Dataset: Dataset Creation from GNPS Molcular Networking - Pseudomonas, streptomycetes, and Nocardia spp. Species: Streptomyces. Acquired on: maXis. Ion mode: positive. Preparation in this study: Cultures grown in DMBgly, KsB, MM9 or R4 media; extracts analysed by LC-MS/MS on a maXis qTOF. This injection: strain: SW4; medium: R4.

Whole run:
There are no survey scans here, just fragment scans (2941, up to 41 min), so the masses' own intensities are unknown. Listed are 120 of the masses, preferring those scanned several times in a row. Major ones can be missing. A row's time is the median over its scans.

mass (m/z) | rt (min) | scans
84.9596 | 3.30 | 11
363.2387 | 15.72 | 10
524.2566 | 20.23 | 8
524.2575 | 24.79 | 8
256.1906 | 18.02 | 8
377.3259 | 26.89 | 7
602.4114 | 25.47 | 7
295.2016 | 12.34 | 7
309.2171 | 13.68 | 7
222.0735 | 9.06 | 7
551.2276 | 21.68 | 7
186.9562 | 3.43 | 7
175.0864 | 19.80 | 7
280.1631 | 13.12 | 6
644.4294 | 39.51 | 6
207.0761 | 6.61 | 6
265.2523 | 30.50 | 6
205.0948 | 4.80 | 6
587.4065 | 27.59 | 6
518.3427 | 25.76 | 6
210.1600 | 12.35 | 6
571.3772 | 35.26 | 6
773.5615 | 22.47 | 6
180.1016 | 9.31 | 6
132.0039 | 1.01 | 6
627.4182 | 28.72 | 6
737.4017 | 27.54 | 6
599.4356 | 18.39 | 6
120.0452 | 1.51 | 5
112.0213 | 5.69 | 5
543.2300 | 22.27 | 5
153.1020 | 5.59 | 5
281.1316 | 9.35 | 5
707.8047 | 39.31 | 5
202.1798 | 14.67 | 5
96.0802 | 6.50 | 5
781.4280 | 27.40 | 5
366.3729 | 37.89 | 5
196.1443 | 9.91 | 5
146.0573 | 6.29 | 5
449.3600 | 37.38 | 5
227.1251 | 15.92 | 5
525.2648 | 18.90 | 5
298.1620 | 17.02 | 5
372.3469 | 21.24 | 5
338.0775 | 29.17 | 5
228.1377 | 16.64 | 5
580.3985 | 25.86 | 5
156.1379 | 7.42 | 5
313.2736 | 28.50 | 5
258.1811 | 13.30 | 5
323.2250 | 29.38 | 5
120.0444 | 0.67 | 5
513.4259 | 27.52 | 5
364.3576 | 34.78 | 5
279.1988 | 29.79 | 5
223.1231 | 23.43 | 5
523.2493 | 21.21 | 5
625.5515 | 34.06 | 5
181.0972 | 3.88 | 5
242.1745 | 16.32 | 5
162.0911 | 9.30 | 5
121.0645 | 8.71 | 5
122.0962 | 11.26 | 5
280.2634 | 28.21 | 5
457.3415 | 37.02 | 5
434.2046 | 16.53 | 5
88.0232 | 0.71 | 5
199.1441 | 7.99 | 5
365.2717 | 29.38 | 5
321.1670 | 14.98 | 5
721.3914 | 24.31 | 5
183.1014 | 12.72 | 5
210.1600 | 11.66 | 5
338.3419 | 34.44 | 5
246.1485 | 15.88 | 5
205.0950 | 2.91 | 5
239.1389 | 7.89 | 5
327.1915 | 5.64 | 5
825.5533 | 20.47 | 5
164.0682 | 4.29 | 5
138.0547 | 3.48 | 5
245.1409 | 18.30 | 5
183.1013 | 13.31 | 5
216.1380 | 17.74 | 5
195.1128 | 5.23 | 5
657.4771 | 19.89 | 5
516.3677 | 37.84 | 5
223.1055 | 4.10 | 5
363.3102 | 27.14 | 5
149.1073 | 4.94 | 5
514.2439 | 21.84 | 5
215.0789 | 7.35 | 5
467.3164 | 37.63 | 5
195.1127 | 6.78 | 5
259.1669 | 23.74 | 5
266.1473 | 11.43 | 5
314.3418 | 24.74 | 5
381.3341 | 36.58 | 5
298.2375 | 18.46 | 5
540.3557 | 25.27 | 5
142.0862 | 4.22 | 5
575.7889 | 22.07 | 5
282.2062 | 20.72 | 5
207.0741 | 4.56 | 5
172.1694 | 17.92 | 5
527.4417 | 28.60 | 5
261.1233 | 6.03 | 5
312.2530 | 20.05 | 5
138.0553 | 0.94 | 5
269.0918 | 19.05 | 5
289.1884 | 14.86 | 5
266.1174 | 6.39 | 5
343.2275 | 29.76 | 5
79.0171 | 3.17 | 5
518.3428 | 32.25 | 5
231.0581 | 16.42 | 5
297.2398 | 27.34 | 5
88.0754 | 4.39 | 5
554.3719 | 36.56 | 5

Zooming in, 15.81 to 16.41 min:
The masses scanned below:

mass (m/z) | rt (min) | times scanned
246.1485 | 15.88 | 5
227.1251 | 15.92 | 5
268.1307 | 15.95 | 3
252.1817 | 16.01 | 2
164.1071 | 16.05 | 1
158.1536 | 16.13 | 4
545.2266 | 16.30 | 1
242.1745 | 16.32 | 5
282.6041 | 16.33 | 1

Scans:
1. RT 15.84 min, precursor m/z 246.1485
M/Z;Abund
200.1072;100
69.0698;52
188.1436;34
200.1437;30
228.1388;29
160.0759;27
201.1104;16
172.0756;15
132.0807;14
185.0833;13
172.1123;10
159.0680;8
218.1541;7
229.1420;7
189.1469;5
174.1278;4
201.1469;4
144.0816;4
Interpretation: Ion formula C15H20NO2+; adduct and structure open. Estimated probability 1.00.
Assigned peaks:
- 69.0698: C5H9+
- 132.0807: C9H10N+
- 160.0759: C10H10NO+ loss of C5H10O
- 172.0756: C11H10NO+ loss of C4H10O
- 172.1123: C12H14N+ loss of C3H6O2
- 174.1278: C12H16N+ loss of C3H4O2
- 185.0833: C12H11NO+•
- 188.1436: C13H18N+ loss of C2H2O2
- 200.1072: C13H14NO+ loss of C2H6O
- 200.1437: C14H18N+ loss of CH2O2
- 218.1541: C14H20NO+ loss of CO
- 228.1388: C15H18NO+ loss of H2O

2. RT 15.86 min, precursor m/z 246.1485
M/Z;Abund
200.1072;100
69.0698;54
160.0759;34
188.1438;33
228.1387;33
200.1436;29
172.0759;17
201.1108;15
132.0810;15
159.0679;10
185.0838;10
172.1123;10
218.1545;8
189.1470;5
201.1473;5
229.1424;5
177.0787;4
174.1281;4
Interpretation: Ion formula C15H20NO2+; adduct and structure open. Estimated probability 1.00.
Assigned peaks:
- 69.0698: C5H9+
- 132.0810: C9H10N+
- 159.0679: C10H9NO+•
- 160.0759: C10H10NO+ loss of C5H10O
- 172.0759: C11H10NO+ loss of C4H10O
- 172.1123: C12H14N+ loss of C3H6O2
- 174.1281: C12H16N+ loss of C3H4O2
- 185.0838: C12H11NO+•
- 188.1438: C13H18N+ loss of C2H2O2
- 200.1072: C13H14NO+ loss of C2H6O
- 200.1436: C14H18N+ loss of CH2O2
- 218.1545: C14H20NO+ loss of CO
- 228.1387: C15H18NO+ loss of H2O

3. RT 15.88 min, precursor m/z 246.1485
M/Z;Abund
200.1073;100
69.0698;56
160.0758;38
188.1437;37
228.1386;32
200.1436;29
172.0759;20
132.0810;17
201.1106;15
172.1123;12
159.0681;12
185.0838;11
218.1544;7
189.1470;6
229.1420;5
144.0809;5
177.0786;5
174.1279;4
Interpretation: Ion formula C15H20NO2+; adduct and structure open. Estimated probability 1.00.
Assigned peaks:
- 69.0698: C5H9+
- 132.0810: C9H10N+
- 144.0809: C10H10N+
- 159.0681: C10H9NO+•
- 160.0758: C10H10NO+ loss of C5H10O
- 172.0759: C11H10NO+ loss of C4H10O
- 172.1123: C12H14N+ loss of C3H6O2
- 174.1279: C12H16N+ loss of C3H4O2
- 185.0838: C12H11NO+•
- 188.1437: C13H18N+ loss of C2H2O2
- 200.1073: C13H14NO+ loss of C2H6O
- 200.1436: C14H18N+ loss of CH2O2
- 218.1544: C14H20NO+ loss of CO
- 228.1386: C15H18NO+ loss of H2O

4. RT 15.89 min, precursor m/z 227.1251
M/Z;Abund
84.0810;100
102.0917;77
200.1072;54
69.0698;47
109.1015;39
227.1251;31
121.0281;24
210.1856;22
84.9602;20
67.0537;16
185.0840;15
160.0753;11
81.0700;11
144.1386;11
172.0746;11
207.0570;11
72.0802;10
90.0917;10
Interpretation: Low-mass fragments fit 102.0917 C5H12NO+, 90.0917 C4H12NO+, 84.0810 C5H10N+, 69.0698 C5H9+. Possible markers: 84.0810 (lysine or pipecolate immonium).

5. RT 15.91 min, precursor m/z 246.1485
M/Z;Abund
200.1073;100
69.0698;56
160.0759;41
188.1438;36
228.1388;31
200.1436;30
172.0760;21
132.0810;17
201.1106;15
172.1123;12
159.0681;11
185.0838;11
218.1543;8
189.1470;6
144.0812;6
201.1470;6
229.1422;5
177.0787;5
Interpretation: Ion formula C15H20NO2+; adduct and structure open. Estimated probability 1.00.
Assigned peaks:
- 69.0698: C5H9+
- 132.0810: C9H10N+
- 144.0812: C10H10N+
- 159.0681: C10H9NO+•
- 160.0759: C10H10NO+ loss of C5H10O
- 172.0760: C11H10NO+ loss of C4H10O
- 172.1123: C12H14N+ loss of C3H6O2
- 185.0838: C12H11NO+•
- 188.1438: C13H18N+ loss of C2H2O2
- 200.1073: C13H14NO+ loss of C2H6O
- 200.1436: C14H18N+ loss of CH2O2
- 218.1543: C14H20NO+ loss of CO
- 228.1388: C15H18NO+ loss of H2O

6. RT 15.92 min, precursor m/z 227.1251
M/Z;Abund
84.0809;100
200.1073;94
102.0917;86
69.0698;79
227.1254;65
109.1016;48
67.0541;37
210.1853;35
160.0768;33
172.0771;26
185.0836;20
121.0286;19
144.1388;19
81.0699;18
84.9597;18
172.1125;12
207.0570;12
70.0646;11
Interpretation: Low-mass fragments fit 102.0917 C5H12NO+, 84.0809 C5H10N+, 69.0698 C5H9+. Possible markers: 84.0809 (lysine or pipecolate immonium).

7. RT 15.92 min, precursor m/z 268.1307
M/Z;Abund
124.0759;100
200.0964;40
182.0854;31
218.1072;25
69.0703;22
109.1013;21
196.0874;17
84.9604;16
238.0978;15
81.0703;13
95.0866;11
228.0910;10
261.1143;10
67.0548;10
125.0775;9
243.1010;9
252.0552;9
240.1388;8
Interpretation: C15H19NNaO2+; most likely C15H19NO2 as [M+Na]+. No structure assigned. This ion alone may not settle the call. Estimated probability 0.92.
Assigned peaks:
- 67.0548: C5H7+
- 69.0703: C5H9+
- 81.0703: C6H9+
- 95.0866: C7H11+
- 109.1013: C8H13+
- 124.0759: C7H10NO+

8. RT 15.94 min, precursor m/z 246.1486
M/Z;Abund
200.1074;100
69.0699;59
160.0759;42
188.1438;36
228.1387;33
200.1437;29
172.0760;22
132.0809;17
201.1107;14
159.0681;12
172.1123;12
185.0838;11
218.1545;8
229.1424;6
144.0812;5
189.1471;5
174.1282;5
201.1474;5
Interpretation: Elutes with scan 7, and the two masses fit one molecule, C15H19NO2, as [M+Na]+ there and [M+H]+ here. The ion is then C15H20NO2+.
Assigned peaks:
- 69.0699: C5H9+
- 132.0809: C9H10N+
- 144.0812: C10H10N+
- 159.0681: C10H9NO+•
- 160.0759: C10H10NO+ loss of C5H10O
- 172.0760: C11H10NO+ loss of C4H10O
- 172.1123: C12H14N+ loss of C3H6O2
- 174.1282: C12H16N+ loss of C3H4O2
- 185.0838: C12H11NO+•
- 188.1438: C13H18N+ loss of C2H2O2
- 200.1074: C13H14NO+ loss of C2H6O
- 200.1437: C14H18N+ loss of CH2O2
- 218.1545: C14H20NO+ loss of CO
- 228.1387: C15H18NO+ loss of H2O

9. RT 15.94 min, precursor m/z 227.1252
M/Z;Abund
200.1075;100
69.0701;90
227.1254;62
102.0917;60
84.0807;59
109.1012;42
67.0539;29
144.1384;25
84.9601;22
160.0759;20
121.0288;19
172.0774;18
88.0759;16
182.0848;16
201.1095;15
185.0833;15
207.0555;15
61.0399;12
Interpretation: Low-mass fragments fit 102.0917 C5H12NO+, 88.0759 C4H10NO+, 84.0807 C5H10N+, 69.0701 C5H9+. Possible markers: 84.0807 (lysine or pipecolate immonium).

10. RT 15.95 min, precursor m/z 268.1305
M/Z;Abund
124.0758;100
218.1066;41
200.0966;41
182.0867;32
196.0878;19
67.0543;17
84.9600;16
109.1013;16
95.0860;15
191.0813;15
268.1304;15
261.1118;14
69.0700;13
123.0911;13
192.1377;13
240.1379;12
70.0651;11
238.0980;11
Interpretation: Ion formula C15H19NNaO2+; adduct and structure open. This ion alone may not settle the call.

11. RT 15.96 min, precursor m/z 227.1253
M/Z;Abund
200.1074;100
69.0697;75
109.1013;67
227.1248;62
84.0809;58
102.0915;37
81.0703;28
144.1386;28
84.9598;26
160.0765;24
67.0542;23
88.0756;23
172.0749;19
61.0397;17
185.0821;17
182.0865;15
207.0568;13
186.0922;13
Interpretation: Low-mass fragments fit 102.0915 C5H12NO+, 88.0756 C4H10NO+, 84.0809 C5H10N+, 69.0697 C5H9+. Possible markers: 84.0809 (lysine or pipecolate immonium).

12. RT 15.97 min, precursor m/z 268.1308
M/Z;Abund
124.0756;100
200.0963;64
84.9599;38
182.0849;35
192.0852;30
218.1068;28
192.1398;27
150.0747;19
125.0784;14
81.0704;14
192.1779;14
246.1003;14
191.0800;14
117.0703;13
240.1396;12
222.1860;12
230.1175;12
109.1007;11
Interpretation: Ion formula C15H19NNaO2+; adduct and structure open. This ion alone may not settle the call. Much of the strong signal is not assigned to this ion.

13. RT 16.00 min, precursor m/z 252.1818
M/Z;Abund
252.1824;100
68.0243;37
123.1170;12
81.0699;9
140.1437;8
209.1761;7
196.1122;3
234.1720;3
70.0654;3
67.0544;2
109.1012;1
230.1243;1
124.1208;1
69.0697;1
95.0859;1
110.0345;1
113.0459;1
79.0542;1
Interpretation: C12H22N5O+; most likely C12H21N5O as [M+H]+. No structure assigned. Estimated probability 0.86.
Assigned peaks:
- 67.0544: C5H7+
- 70.0654: C4H8N+
- 81.0699: C6H9+
- 123.1170: C9H15+
- 140.1437: C9H18N+
- 209.1761: C11H21N4+ loss of HNCO
- 234.1720: C12H20N5+ loss of H2O
- 252.1824: C12H22N5O+ (precursor)

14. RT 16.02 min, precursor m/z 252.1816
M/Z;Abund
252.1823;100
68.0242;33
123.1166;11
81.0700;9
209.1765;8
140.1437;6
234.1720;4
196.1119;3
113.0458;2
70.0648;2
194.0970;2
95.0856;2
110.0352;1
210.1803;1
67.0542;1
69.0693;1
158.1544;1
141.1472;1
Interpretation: C12H22N5O+; most likely C12H21N5O as [M+H]+. No structure assigned. Estimated probability 0.86.
Assigned peaks:
- 67.0542: C5H7+
- 70.0648: C4H8N+
- 81.0700: C6H9+
- 95.0856: C7H11+
- 110.0352: C4H4N3O+
- 123.1166: C9H15+
- 140.1437: C9H18N+
- 209.1765: C11H21N4+ loss of HNCO
- 234.1720: C12H20N5+ loss of H2O
- 252.1823: C12H22N5O+ (precursor)

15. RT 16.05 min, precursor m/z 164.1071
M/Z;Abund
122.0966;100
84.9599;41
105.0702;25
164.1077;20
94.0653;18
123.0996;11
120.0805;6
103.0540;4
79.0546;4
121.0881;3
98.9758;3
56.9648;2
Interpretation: C10H14NO+; most likely C10H13NO as [M+H]+. No structure assigned. Estimated probability 0.98.
Assigned peaks:
- 94.0653: C6H8N+ loss of C4H6O
- 103.0540: C8H7+ loss of C2H7NO
- 105.0702: C8H9+ loss of C2H5NO
- 120.0805: C8H10N+ loss of C2H4O
- 122.0966: C8H12N+ loss of C2H2O
- 164.1077: C10H14NO+ (precursor)
Possible structures for C10H13NO [M+H]+ (probability):
- N-(4-ethylphenyl)acetamide, CCc1ccc(NC(C)=O)cc1: 14%
- C=C1C=CC=C(C)C1NC(C)=O (in silico): 3%
- something else: 83%

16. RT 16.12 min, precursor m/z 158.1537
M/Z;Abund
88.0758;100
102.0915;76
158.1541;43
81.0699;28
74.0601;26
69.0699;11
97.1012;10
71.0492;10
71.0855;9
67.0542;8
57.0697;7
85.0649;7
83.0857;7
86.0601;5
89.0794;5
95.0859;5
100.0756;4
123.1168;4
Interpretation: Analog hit: Perlargonic acid | CCCCCCCCC(=O)O | [M+H]+ | delta -0.9840 | +HN -O. Ion C9H20NO+, neutral C9H19NO. Most simply O replaced by NH (such as acid to amide), position undetermined. Treat the relationship as a lead only.
Assigned peaks:
- 57.0697: C4H9+
- 67.0542: C5H7+
- 69.0699: C5H9+ loss of C4H11NO
- 71.0492: C4H7O+ loss of C5H13N
- 71.0855: C5H11+ loss of C4H9NO
- 74.0601: C3H8NO+ loss of C6H12
- 81.0699: C6H9+
- 83.0857: C6H11+ loss of C3H9NO
- 85.0649: C5H9O+ loss of C4H11N
- 86.0601: C4H8NO+ loss of C5H12
- 88.0758: C4H10NO+ loss of C5H10
- 97.1012: C7H13+ loss of C2H7NO
- 100.0756: C5H10NO+ loss of C4H10
- 102.0915: C5H12NO+ loss of C4H8
- 158.1541: C9H20NO+ (precursor)

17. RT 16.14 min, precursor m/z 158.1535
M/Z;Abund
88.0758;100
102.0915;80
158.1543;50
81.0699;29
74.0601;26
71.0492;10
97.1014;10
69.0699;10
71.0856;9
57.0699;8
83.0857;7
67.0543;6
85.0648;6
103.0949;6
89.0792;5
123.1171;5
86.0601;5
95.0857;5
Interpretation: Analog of Perlargonic acid (CCCCCCCCC(=O)O); mass difference -0.9840, +HN -O. That gives C9H19NO ([M+H]+). Most simply O replaced by NH (such as acid to amide), position undetermined. The scaffold is a hypothesis.
Assigned peaks:
- 57.0699: C4H9+
- 67.0543: C5H7+
- 69.0699: C5H9+ loss of C4H11NO
- 71.0492: C4H7O+ loss of C5H13N
- 71.0856: C5H11+ loss of C4H9NO
- 74.0601: C3H8NO+ loss of C6H12
- 81.0699: C6H9+
- 83.0857: C6H11+ loss of C3H9NO
- 85.0648: C5H9O+ loss of C4H11N
- 86.0601: C4H8NO+ loss of C5H12
- 88.0758: C4H10NO+ loss of C5H10
- 97.1014: C7H13+ loss of C2H7NO
- 102.0915: C5H12NO+ loss of C4H8
- 158.1543: C9H20NO+ (precursor)

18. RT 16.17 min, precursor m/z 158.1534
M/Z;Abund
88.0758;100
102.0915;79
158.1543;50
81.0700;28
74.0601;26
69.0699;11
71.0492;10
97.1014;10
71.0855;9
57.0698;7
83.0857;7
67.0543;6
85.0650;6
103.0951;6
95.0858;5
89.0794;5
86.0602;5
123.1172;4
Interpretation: Level 3: related to the [M+H]+ ion of Perlargonic acid, CCCCCCCCC(=O)O, with +HN -O (-0.9840 Da). Formula C9H19NO, [M+H]+. Probably O replaced by NH (such as acid to amide); the site is not known. Treat the relationship as a lead only.
Assigned peaks:
- 57.0698: C4H9+
- 67.0543: C5H7+
- 69.0699: C5H9+ loss of C4H11NO
- 71.0492: C4H7O+ loss of C5H13N
- 71.0855: C5H11+ loss of C4H9NO
- 74.0601: C3H8NO+ loss of C6H12
- 81.0700: C6H9+
- 83.0857: C6H11+ loss of C3H9NO
- 85.0650: C5H9O+ loss of C4H11N
- 86.0602: C4H8NO+ loss of C5H12
- 88.0758: C4H10NO+ loss of C5H10
- 97.1014: C7H13+ loss of C2H7NO
- 102.0915: C5H12NO+ loss of C4H8
- 158.1543: C9H20NO+ (precursor)

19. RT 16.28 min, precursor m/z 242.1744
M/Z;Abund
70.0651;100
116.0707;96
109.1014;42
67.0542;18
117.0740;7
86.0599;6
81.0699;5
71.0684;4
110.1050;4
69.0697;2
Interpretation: C13H24NO3+; most likely C13H23NO3 as [M+H]+. No structure assigned. Estimated probability 0.99.
Assigned peaks:
- 67.0542: C5H7+
- 70.0651: C4H8N+
- 81.0699: C6H9+
- 86.0599: C4H8NO+
- 109.1014: C8H13+
- 116.0707: C5H10NO2+
Possible structures for C13H23NO3 [M+H]+ (probability):
- CC(C)CCCCC(=O)N1CCCC1C(=O)O (in silico): 12%
- CCC(C)CCCC(=O)N1CCCC1C(=O)O (in silico): 3%
- something else: 85%

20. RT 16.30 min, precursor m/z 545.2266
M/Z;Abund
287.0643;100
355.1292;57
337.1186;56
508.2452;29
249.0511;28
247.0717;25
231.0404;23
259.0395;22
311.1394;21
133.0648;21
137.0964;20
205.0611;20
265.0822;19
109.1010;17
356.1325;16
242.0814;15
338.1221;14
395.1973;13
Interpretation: Low-mass fragments fit 137.0964 C9H13O+, 109.1010 C8H13+. Candidate ion formulas, none certain: C23H37N4O9S+ 0.14.

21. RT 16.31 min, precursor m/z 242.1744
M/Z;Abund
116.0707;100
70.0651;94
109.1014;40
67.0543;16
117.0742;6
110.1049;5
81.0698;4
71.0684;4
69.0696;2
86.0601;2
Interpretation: C13H24NO3+; most likely C13H23NO3 as [M+H]+. No structure assigned. Estimated probability 0.99.
Assigned peaks:
- 67.0543: C5H7+
- 70.0651: C4H8N+
- 81.0698: C6H9+
- 109.1014: C8H13+
- 116.0707: C5H10NO2+
Possible structures for C13H23NO3 [M+H]+ (probability):
- CC(C)CCCCC(=O)N1CCCC1C(=O)O (in silico): 12%
- CCC(C)CCCC(=O)N1CCCC1C(=O)O (in silico): 3%
- something else: 85%

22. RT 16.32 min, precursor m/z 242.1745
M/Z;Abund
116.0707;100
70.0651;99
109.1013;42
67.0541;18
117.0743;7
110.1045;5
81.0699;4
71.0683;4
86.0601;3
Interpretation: C13H24NO3+; most likely C13H23NO3 as [M+H]+. No structure assigned. Estimated probability 0.99. Class: Carboxylic acids and derivatives.
Assigned peaks:
- 67.0541: C5H7+
- 70.0651: C4H8N+
- 109.1013: C8H13+
- 116.0707: C5H10NO2+
Possible structures for C13H23NO3 [M+H]+ (probability):
- CC(C)CCCCC(=O)N1CCCC1C(=O)O (in silico): 12%
- CCC(C)CCCC(=O)N1CCCC1C(=O)O (in silico): 3%
- something else: 85%

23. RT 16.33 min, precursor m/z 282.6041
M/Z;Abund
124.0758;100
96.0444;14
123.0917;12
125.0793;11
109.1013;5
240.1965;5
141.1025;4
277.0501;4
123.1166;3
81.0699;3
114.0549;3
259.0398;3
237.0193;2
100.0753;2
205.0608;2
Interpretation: Unknown.

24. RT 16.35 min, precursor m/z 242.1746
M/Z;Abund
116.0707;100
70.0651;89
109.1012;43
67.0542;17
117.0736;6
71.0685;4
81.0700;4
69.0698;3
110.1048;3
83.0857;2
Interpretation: C13H24NO3+; most likely C13H23NO3 as [M+H]+. No structure assigned. Estimated probability 0.99.
Assigned peaks:
- 67.0542: C5H7+
- 70.0651: C4H8N+
- 81.0700: C6H9+
- 109.1012: C8H13+
- 116.0707: C5H10NO2+
Possible structures for C13H23NO3 [M+H]+ (probability):
- CC(C)CCCCC(=O)N1CCCC1C(=O)O (in silico): 12%
- CCC(C)CCCC(=O)N1CCCC1C(=O)O (in silico): 3%
- something else: 85%

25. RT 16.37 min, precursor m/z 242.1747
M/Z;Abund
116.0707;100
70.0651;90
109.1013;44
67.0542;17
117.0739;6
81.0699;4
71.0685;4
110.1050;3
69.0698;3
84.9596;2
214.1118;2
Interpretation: C13H24NO3+; most likely C13H23NO3 as [M+H]+. No structure assigned. Estimated probability 0.99.
Assigned peaks:
- 67.0542: C5H7+
- 70.0651: C4H8N+
- 81.0699: C6H9+
- 109.1013: C8H13+
- 116.0707: C5H10NO2+
Possible structures for C13H23NO3 [M+H]+ (probability):
- CC(C)CCCCC(=O)N1CCCC1C(=O)O (in silico): 12%
- CCC(C)CCCC(=O)N1CCCC1C(=O)O (in silico): 3%
- something else: 85%

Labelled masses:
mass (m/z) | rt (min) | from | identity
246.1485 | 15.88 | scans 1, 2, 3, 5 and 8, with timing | probably [M+H]+ of the molecule that gives 268.1307 (C15H19NO2)
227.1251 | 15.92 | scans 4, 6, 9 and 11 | unknown
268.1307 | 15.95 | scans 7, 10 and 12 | probably C15H19NO2 [M+Na]+
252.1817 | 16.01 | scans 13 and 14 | probably C12H21N5O [M+H]+
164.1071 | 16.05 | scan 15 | probably C10H13NO [M+H]+
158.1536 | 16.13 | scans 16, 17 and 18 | probably C9H19NO [M+H]+
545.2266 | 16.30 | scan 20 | unknown
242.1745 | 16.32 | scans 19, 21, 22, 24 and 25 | probably C13H23NO3 [M+H]+
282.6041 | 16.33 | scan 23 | unknown

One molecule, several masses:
- At 15.95 min, 2 masses probably come from one molecule, C15H19NO2: 268.1307 [M+Na]+ and 246.1485 [M+H]+.